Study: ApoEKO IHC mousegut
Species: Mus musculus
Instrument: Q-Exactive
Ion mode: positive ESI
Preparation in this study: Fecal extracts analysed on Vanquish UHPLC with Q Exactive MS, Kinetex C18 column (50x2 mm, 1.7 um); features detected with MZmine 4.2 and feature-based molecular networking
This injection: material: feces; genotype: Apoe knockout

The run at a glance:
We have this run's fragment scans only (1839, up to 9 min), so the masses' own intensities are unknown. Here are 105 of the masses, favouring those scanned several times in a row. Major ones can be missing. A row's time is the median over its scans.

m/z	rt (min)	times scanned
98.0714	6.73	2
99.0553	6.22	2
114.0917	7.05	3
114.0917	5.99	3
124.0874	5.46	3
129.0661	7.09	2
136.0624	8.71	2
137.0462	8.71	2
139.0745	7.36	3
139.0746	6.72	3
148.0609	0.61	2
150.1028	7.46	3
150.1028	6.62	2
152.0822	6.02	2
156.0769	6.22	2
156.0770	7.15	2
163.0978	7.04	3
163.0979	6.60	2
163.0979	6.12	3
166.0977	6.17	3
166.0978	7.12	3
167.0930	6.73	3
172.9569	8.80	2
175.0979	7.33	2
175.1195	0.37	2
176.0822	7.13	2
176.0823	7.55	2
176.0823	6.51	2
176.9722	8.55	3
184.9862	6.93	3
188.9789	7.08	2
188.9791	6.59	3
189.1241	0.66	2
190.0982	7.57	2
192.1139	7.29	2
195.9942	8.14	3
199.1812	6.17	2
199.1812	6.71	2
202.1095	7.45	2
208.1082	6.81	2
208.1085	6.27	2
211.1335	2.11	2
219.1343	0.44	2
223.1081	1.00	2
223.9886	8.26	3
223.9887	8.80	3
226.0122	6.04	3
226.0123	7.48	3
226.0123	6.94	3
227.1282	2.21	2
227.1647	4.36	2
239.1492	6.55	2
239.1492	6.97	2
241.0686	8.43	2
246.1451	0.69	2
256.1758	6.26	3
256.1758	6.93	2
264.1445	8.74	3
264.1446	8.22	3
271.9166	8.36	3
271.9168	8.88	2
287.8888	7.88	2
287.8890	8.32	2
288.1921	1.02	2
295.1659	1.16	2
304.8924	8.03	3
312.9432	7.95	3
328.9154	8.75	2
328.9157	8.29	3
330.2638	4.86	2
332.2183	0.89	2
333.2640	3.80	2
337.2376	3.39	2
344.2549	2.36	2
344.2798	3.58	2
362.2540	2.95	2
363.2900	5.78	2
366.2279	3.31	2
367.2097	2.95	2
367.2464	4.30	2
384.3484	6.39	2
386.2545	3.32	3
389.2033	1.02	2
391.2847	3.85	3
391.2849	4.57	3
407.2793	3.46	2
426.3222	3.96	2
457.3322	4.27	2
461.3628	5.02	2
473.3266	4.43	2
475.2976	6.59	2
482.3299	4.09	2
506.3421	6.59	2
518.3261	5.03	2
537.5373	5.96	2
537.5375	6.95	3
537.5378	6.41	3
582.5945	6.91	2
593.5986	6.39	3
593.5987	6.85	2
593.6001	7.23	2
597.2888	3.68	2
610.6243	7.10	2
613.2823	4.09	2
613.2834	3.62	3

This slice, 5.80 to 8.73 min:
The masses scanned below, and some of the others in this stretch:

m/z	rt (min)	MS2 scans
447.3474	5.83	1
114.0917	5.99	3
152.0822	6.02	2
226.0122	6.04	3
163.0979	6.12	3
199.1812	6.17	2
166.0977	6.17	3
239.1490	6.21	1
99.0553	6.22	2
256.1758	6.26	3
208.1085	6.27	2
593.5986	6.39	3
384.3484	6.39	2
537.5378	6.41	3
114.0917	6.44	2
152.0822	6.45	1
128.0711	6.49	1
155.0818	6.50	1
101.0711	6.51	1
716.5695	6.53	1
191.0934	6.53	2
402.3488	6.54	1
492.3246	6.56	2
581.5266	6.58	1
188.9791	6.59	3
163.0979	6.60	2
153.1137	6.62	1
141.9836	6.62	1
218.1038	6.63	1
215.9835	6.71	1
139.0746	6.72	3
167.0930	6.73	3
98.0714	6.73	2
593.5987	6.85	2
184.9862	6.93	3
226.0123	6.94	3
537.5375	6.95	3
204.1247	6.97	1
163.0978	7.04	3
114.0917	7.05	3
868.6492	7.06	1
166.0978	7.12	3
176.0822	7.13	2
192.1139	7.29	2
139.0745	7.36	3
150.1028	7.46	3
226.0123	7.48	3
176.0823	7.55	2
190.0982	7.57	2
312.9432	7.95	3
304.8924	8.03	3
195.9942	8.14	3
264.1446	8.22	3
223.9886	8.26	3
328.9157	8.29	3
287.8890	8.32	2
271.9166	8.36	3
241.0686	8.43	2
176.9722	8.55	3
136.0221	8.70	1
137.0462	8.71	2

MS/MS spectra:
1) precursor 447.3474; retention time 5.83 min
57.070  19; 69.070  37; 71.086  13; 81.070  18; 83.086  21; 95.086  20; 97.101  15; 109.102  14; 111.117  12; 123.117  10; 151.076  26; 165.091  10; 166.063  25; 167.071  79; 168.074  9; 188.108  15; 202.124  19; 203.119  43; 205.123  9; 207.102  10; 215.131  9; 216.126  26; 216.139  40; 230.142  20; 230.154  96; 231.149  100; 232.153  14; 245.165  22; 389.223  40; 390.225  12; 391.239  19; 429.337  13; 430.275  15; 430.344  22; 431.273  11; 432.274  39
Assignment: Ion formula probably C28H47O4+. Some main peaks are unassigned, so the spectrum may be mixed.

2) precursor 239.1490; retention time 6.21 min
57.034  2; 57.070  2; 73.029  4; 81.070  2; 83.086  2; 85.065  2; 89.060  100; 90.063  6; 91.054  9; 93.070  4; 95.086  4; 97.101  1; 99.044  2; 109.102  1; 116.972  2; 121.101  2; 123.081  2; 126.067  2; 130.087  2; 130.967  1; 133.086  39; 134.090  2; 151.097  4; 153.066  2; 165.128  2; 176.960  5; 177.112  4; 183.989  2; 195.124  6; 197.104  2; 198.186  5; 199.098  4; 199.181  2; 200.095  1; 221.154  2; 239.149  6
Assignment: Likely pentaethylene glycol, OCCOCCOCCOCCOCCO (C10H22O6, [M+H]+). Confidence 0.79.
Peak assignments:
- 89.060 = C4H9O2+ (*CCOCCO)
- 91.054 = C7H7+
- 93.070 = C7H9+
- 95.086 = C7H11+
- 133.086 = C6H13O3+ (*CCOCCOCCO)
- 195.124 = C8H19O5+ loss of C2H4O
- 239.149 = C10H23O6+ (precursor)
Possible structures for C10H22O6 [M+H]+ (probability):
- pentaethylene glycol, OCCOCCOCCOCCOCCO, p=79%
- other, p=21%

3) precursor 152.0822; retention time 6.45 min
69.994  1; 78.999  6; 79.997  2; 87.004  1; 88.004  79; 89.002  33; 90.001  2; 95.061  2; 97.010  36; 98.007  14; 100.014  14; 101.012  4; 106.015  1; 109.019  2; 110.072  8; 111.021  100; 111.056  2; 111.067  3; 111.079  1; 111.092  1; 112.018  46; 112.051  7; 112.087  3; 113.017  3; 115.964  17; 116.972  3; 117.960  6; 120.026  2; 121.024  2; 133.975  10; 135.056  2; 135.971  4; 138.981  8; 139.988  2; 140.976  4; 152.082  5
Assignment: Ion formula probably C7H10N3O+. The call may need more than this one scan. Some main peaks are unassigned, so the spectrum may be mixed.

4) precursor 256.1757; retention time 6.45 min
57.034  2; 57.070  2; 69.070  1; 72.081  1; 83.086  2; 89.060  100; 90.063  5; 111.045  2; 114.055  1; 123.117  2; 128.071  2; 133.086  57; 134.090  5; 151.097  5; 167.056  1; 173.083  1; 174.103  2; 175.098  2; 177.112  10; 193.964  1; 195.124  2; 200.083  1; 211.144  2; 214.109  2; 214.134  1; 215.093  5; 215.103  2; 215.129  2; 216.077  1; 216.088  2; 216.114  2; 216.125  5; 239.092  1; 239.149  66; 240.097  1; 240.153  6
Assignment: This mass peaks at the same time as that of scan 2, and the two masses fit one molecule, C10H22O6, as [M+H]+ there and [M+NH4]+ here. Likely pentaethylene glycol, OCCOCCOCCOCCOCCO (C10H22O6, [M+NH4]+). Confidence 0.89. Class: Organooxygen compounds.
Peak assignments:
- 89.060 = C4H9O2+ (*CCOCCO)
- 133.086 = C6H13O3+ (*CCOCCOCCO)
- 151.097 = C6H15O4+ (*OCCOCCOCCO)
- 177.112 = C8H17O4+ (*CCOCCOCCOCCO)
- 239.149 = C10H23O6+ loss of NH3
Possible structures for C10H22O6 [M+NH4]+ (probability):
- pentaethylene glycol, OCCOCCOCCOCCOCCO, p=89%
- other, p=11%

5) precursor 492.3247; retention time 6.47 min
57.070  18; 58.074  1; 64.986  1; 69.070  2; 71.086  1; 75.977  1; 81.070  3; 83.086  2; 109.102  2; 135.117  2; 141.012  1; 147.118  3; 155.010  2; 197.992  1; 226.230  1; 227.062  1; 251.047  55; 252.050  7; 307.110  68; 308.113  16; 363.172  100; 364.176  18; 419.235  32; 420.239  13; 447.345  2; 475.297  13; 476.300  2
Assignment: Tentatively bis(2,4-ditert-butylphenyl) hydrogen phosphate, CC(C)(C)c1ccc(OP(=O)(O)Oc2ccc(C(C)(C)C)cc2C(C)(C)C)c(C(C)(C)C)c1 (C28H43O4P, [M+NH4]+). Confidence 0.64. Class: Organic phosphoric acids and derivatives.
Peak assignments:
- 57.070 = C4H9+
- 251.047 = C12H12O4P+
- 307.110 = C16H20O4P+
- 363.172 = C20H28O4P+
- 419.235 = C24H36O4P+ loss of C4H11N
- 475.297 = C28H44O4P+ loss of NH3
Possible structures for C28H43O4P [M+NH4]+ (probability):
- bis(2,4-ditert-butylphenyl) hydrogen phosphate, CC(C)(C)c1ccc(OP(=O)(O)Oc2ccc(C(C)(C)C)cc2C(C)(C)C)c(C(C)(C)C)c1, p=64%
- bis(2,6-ditert-butylphenyl) hydrogen phosphate, CC(C)(C)c1cccc(C(C)(C)C)c1OP(=O)(O)Oc1c(C(C)(C)C)cccc1C(C)(C)C, p=4%
- bis(3,5-ditert-butylphenyl) hydrogen phosphate, CC(C)(C)c1cc(OP(=O)(O)Oc2cc(C(C)(C)C)cc(C(C)(C)C)c2)cc(C(C)(C)C)c1, p=3%
- other, p=29%

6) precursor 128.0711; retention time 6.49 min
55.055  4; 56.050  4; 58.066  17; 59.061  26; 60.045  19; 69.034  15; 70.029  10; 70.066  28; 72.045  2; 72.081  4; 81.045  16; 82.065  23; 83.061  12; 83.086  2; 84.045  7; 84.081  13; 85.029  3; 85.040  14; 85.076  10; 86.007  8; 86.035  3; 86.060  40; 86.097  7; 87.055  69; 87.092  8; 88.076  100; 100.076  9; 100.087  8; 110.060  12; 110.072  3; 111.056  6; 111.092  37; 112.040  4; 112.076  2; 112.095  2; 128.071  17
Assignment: Ion formula probably C6H10NO2+. Confidence 0.76.
Peak assignments:
- 55.055 = C4H7+ loss of C2H3NO2
- 56.050 = C3H6N+ loss of C3H4O2
- 58.066 = C3H8N+ loss of C3H2O2
- 60.045 = C2H6NO+ loss of C4H4O
- 69.034 = C4H5O+ loss of C2H5NO
- 70.029 = C3H4NO+ loss of C3H6O
- 70.066 = C4H8N+ loss of C2H2O2
- 82.065 = C5H8N+ loss of CH2O2
- 84.045 = C4H6NO+ loss of C2H4O
- 84.081 = C5H10N+ loss of CO2
- 86.060 = C4H8NO+ loss of C2H2O
- 100.076 = C5H10NO+ loss of CO
- 110.060 = C6H8NO+ loss of H2O
- 128.071 = C6H10NO2+ (precursor)

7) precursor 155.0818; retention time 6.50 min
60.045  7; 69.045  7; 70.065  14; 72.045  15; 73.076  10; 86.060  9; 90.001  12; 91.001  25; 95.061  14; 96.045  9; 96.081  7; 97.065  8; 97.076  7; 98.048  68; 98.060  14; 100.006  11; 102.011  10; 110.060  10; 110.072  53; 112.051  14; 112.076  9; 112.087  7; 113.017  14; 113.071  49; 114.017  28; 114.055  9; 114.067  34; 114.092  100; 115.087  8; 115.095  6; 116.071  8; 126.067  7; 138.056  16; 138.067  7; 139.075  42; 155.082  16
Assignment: Ion C7H11N2O2+, likely [M+H]+ of C7H10N2O2; structure open.

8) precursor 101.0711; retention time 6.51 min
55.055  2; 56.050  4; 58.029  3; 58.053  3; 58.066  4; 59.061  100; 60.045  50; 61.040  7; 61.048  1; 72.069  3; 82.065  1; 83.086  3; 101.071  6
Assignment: Ion formula probably C4H9N2O+. Confidence 0.88.
Peak assignments:
- 58.066 = C3H8N+ loss of HNCO
- 59.061 = C2H7N2+ loss of C2H2O
- 60.045 = C2H6NO+ loss of C2H3N
- 101.071 = C4H9N2O+ (precursor)

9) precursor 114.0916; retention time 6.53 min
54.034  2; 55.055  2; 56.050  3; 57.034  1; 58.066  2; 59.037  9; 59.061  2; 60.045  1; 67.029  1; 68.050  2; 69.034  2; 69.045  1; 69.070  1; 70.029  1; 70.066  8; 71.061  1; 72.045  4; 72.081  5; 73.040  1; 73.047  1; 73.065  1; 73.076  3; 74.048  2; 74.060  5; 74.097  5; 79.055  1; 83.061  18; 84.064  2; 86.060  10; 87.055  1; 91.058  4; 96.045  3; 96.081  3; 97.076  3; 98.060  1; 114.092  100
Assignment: Ion C6H12NO+, likely [M+H]+ of C6H11NO; structure open. Confidence 0.76.
Peak assignments:
- 54.034 = C3H4N+ loss of C3H8O
- 55.055 = C4H7+ loss of C2H5NO
- 56.050 = C3H6N+ loss of C3H6O
- 57.034 = C3H5O+ loss of C3H7N
- 58.066 = C3H8N+ loss of C3H4O
- 60.045 = C2H6NO+ loss of C4H6
- 68.050 = C4H6N+ loss of C2H6O
- 69.034 = C4H5O+ loss of C2H7N
- 69.070 = C5H9+ loss of CH3NO
- 70.029 = C3H4NO+ loss of C3H8
- 70.066 = C4H8N+ loss of C2H4O
- 72.045 = C3H6NO+ loss of C3H6
- 72.081 = C4H10N+ loss of C2H2O
- 73.065 = C4H9O+ loss of C2H3N
- 74.060 = C3H8NO+ loss of C3H4
- 79.055 = C6H7+ loss of H2O + NH3
- 86.060 = C4H8NO+ loss of C2H4
- 96.081 = C6H10N+ loss of H2O
- 98.060 = C5H8NO+ loss of CH4
- 114.092 = C6H12NO+ (precursor)
Possible structures for C6H11NO [M+H]+ (probability):
- Caprolactam, OC1=NCCCCC1, p=48%
- 3-iminohexan-2-one, CCCC(=N)C(C)=O, p=6%
- other, p=46%

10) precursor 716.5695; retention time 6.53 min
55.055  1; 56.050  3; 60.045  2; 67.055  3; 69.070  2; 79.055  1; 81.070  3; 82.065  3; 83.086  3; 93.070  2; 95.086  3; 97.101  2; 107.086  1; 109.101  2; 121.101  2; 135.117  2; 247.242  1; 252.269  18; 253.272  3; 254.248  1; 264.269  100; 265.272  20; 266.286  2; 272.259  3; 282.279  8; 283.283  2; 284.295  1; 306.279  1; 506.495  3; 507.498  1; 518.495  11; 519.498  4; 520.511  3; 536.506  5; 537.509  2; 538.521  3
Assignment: Likely the lipid HexCer 34:1;O3 (C40H77NO9, [M+H]+). Confidence 0.73.
Peak assignments:
- 252.269 = C17H34N+
- 264.269 = C18H34N+
- 282.279 = C18H36NO+
- 518.495 = C34H64NO2+
- 536.506 = C34H66NO3+

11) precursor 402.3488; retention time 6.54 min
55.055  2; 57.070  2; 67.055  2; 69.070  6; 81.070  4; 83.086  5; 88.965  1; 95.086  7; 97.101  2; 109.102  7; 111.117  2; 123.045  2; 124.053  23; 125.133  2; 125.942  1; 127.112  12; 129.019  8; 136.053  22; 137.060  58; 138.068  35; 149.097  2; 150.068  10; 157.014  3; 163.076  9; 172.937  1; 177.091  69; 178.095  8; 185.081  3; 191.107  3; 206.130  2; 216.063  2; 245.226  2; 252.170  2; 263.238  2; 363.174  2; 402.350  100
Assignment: Small ions: 137.060 C8H9O2+, 129.019 C5H5O4+, 127.112 C8H15O+, 109.102 C8H13+, 95.086 C7H11+, 83.086 C6H11+, 81.070 C6H9+, 69.070 C5H9+.

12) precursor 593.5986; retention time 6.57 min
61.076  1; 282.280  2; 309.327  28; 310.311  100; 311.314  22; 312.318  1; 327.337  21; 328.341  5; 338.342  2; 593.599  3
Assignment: [M+H]+ of C38H76N2O2; probably CCCCCCCCCCCCCCCCCC(=O)NCCNC(=O)CCCCCCCCCCCCCCCCC or a near isomer. Confidence 0.75. Class: Fatty Acyls.
Peak assignments:
- 309.327 = C20H41N2+
- 310.311 = C20H40NO+
- 327.337 = C20H43N2O+
- 593.599 = C38H77N2O2+ (precursor)

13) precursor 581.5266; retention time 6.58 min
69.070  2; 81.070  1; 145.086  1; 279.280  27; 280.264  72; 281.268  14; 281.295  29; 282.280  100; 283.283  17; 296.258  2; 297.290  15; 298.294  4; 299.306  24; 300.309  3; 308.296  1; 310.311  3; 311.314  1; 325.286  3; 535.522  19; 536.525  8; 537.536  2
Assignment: Ion formula probably C35H69N2O4+. A better scan would help confirm this. Confidence 0.70.
Peak assignments:
- 279.280 = C18H35N2+
- 280.264 = C18H34NO+
- 281.295 = C18H37N2+
- 282.280 = C18H36NO+
- 297.290 = C18H37N2O+
- 299.306 = C18H39N2O+
- 535.522 = C34H67N2O2+ loss of CH2O2

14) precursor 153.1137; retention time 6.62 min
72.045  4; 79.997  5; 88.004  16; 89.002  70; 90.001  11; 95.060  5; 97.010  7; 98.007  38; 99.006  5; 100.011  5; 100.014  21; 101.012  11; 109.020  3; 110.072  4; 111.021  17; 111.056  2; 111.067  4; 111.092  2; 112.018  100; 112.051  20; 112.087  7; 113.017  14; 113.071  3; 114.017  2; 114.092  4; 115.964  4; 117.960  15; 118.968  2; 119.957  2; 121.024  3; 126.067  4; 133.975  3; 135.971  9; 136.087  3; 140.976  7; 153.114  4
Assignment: Ion formula probably C7H13N4+. This ion alone may not settle the call. Some main peaks are unassigned, so the spectrum may be mixed.

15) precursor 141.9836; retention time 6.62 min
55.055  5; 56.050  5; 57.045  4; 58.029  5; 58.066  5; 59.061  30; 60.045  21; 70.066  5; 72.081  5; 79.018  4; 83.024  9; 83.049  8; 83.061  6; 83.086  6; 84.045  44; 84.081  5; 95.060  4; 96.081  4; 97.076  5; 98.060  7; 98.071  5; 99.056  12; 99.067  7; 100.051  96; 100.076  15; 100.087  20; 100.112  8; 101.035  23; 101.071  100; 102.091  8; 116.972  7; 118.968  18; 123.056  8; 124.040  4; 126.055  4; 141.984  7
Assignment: Unknown.

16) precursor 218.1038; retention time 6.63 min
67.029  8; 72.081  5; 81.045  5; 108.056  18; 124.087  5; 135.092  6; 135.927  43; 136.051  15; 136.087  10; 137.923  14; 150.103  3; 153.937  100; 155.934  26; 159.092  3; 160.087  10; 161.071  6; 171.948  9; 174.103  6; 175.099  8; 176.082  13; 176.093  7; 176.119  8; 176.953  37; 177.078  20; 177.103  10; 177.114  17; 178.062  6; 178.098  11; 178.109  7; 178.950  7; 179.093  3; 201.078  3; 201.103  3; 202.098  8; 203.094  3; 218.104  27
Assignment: Small ions: 174.103 C10H12N3+, 160.087 C9H10N3+, 136.087 C7H10N3+, 135.092 C8H11N2+, 124.087 C6H10N3+, 108.056 C5H6N3+, 72.081 C4H10N+, 67.029 C3H3N2+.

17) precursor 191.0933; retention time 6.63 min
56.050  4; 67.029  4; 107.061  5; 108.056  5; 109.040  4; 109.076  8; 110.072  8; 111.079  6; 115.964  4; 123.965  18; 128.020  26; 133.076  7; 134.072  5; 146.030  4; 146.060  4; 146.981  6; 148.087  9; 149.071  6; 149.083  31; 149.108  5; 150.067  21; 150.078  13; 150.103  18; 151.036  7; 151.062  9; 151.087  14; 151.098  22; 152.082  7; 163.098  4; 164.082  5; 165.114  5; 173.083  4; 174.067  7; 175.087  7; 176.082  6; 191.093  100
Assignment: Ion formula probably C9H11N4O+. Confidence 0.53.
Peak assignments:
- 56.050 = C3H6N+
- 67.029 = C3H3N2+
- 107.061 = C6H7N2+ loss of C3H4N2O
- 108.056 = C5H6N3+ loss of C4H5NO
- 109.040 = C5H5N2O+ loss of C4H6N2
- 109.076 = C6H9N2+ loss of C3H2N2O
- 110.072 = C5H8N3+ loss of C4H3NO
- 133.076 = C8H9N2+ loss of CH2N2O
- 134.072 = C7H8N3+ loss of C2H3NO
- 148.087 = C8H10N3+ loss of HNCO
- 149.071 = C8H9N2O+ loss of CH2N2
- 149.083 = C7H9N4+ loss of C2H2O
- 150.067 = C7H8N3O+ loss of C2H3N
- 151.062 = C6H7N4O+ loss of C3H4
- 151.087 = C8H11N2O+ loss of CN2
- 152.082 = C7H10N3O+ loss of C2HN
- 163.098 = C8H11N4+ loss of CO
- 164.082 = C8H10N3O+ loss of HCN
- 173.083 = C9H9N4+ loss of H2O
- 174.067 = C9H8N3O+ loss of NH3
- 191.093 = C9H11N4O+ (precursor)

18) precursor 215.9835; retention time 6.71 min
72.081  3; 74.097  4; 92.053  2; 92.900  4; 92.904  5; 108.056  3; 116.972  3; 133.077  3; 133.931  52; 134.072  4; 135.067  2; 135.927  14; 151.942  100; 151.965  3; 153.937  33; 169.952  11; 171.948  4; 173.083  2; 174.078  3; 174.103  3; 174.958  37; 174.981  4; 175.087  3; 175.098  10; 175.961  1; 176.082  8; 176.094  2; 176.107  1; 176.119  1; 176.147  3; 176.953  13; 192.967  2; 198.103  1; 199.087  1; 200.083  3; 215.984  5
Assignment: Reads as inorganic or metal-containing ion. Confidence 0.80.

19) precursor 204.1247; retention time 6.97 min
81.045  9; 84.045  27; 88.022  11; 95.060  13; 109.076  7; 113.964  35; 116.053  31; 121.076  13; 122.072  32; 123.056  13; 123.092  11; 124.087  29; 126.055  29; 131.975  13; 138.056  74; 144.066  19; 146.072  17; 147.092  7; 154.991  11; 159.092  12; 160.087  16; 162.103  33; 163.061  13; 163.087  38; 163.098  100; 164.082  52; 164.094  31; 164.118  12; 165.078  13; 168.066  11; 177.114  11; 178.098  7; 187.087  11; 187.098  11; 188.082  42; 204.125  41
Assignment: The ion is C10H14N5+. This ion alone may not settle the call.

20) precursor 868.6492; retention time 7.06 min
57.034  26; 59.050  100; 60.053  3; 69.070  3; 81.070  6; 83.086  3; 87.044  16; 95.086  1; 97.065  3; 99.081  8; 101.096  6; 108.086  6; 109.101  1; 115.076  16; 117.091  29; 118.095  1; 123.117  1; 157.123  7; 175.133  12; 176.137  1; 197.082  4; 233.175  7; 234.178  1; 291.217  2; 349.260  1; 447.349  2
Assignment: Small ions: 157.123 C9H17O2+, 117.091 C6H13O2+, 115.076 C6H11O2+, 101.096 C6H13O+, 99.081 C6H11O+, 87.044 C4H7O2+, 81.070 C6H9+, 59.050 C3H7O+, 57.034 C3H5O+.

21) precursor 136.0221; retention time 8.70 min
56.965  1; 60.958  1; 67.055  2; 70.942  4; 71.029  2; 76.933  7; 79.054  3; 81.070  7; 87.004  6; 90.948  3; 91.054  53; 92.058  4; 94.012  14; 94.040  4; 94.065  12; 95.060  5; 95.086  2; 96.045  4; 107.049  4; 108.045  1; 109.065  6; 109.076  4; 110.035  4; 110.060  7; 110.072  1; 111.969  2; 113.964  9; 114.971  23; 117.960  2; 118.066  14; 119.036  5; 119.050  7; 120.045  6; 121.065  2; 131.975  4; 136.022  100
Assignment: Ion formula probably C7H6NS+. The call may need more than this one scan.

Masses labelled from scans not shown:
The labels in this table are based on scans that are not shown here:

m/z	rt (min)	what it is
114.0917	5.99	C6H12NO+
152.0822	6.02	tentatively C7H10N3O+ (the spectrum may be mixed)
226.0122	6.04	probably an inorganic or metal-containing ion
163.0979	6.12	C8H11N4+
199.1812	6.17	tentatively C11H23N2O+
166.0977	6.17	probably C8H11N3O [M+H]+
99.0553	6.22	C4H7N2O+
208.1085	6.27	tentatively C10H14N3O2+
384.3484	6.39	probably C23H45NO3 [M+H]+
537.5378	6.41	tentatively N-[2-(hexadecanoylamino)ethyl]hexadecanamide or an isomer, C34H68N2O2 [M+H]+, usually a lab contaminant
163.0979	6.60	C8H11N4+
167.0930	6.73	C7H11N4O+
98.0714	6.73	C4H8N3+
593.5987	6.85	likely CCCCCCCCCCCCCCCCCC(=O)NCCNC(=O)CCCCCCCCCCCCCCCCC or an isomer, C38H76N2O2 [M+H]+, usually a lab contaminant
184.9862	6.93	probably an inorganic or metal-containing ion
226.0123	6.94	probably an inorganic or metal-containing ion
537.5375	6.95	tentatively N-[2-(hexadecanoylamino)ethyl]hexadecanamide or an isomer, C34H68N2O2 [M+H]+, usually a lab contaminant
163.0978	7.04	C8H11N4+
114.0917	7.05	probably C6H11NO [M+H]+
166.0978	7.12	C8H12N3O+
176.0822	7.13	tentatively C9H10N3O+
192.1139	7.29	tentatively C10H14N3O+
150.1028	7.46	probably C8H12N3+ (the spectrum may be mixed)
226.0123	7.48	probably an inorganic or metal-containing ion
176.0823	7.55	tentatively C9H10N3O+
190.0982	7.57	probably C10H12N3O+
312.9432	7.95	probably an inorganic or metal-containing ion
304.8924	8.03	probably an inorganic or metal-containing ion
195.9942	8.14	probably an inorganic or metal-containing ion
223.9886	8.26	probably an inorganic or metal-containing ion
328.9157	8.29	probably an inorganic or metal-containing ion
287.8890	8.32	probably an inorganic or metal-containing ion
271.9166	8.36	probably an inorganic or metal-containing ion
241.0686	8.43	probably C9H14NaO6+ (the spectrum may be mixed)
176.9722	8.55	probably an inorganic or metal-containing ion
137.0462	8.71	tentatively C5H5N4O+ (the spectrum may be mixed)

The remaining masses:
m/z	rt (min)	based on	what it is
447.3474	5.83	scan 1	tentatively C28H47O4+ (the spectrum may be mixed)
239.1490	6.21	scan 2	likely pentaethylene glycol, C10H22O6 [M+H]+, usually a lab contaminant
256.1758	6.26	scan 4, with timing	probably [M+NH4]+ of the molecule that gives 239.1490 (likely pentaethylene glycol), usually a lab contaminant
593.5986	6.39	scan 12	likely CCCCCCCCCCCCCCCCCC(=O)NCCNC(=O)CCCCCCCCCCCCCCCCC or an isomer, C38H76N2O2 [M+H]+, usually a lab contaminant
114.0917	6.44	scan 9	probably C6H11NO [M+H]+
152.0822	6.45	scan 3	tentatively C7H10N3O+ (the spectrum may be mixed)
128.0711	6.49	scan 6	tentatively C6H10NO2+
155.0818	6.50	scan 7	probably C7H10N2O2 [M+H]+
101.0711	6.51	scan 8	tentatively C4H9N2O+
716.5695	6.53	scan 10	likely HexCer 34:1;O3, C40H77NO9 [M+H]+
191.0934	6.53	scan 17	tentatively C9H11N4O+
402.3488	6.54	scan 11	not assigned
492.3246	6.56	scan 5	tentatively bis(2,4-ditert-butylphenyl) hydrogen phosphate, C28H43O4P [M+NH4]+, usually a lab contaminant
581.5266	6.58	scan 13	tentatively C35H69N2O4+
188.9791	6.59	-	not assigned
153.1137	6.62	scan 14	tentatively C7H13N4+ (the spectrum may be mixed)
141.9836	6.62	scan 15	not assigned
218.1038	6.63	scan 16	not assigned
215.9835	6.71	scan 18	probably an inorganic or metal-containing ion
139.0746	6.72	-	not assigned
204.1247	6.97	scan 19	probably C10H14N5+
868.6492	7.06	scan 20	not assigned
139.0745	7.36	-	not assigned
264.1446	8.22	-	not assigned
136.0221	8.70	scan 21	tentatively C7H6NS+

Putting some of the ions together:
- At 6.21 min, 2 masses probably come from one molecule, likely pentaethylene glycol (C10H22O6), usually a lab contaminant: 239.1490 [M+H]+ and 256.1758 [M+NH4]+.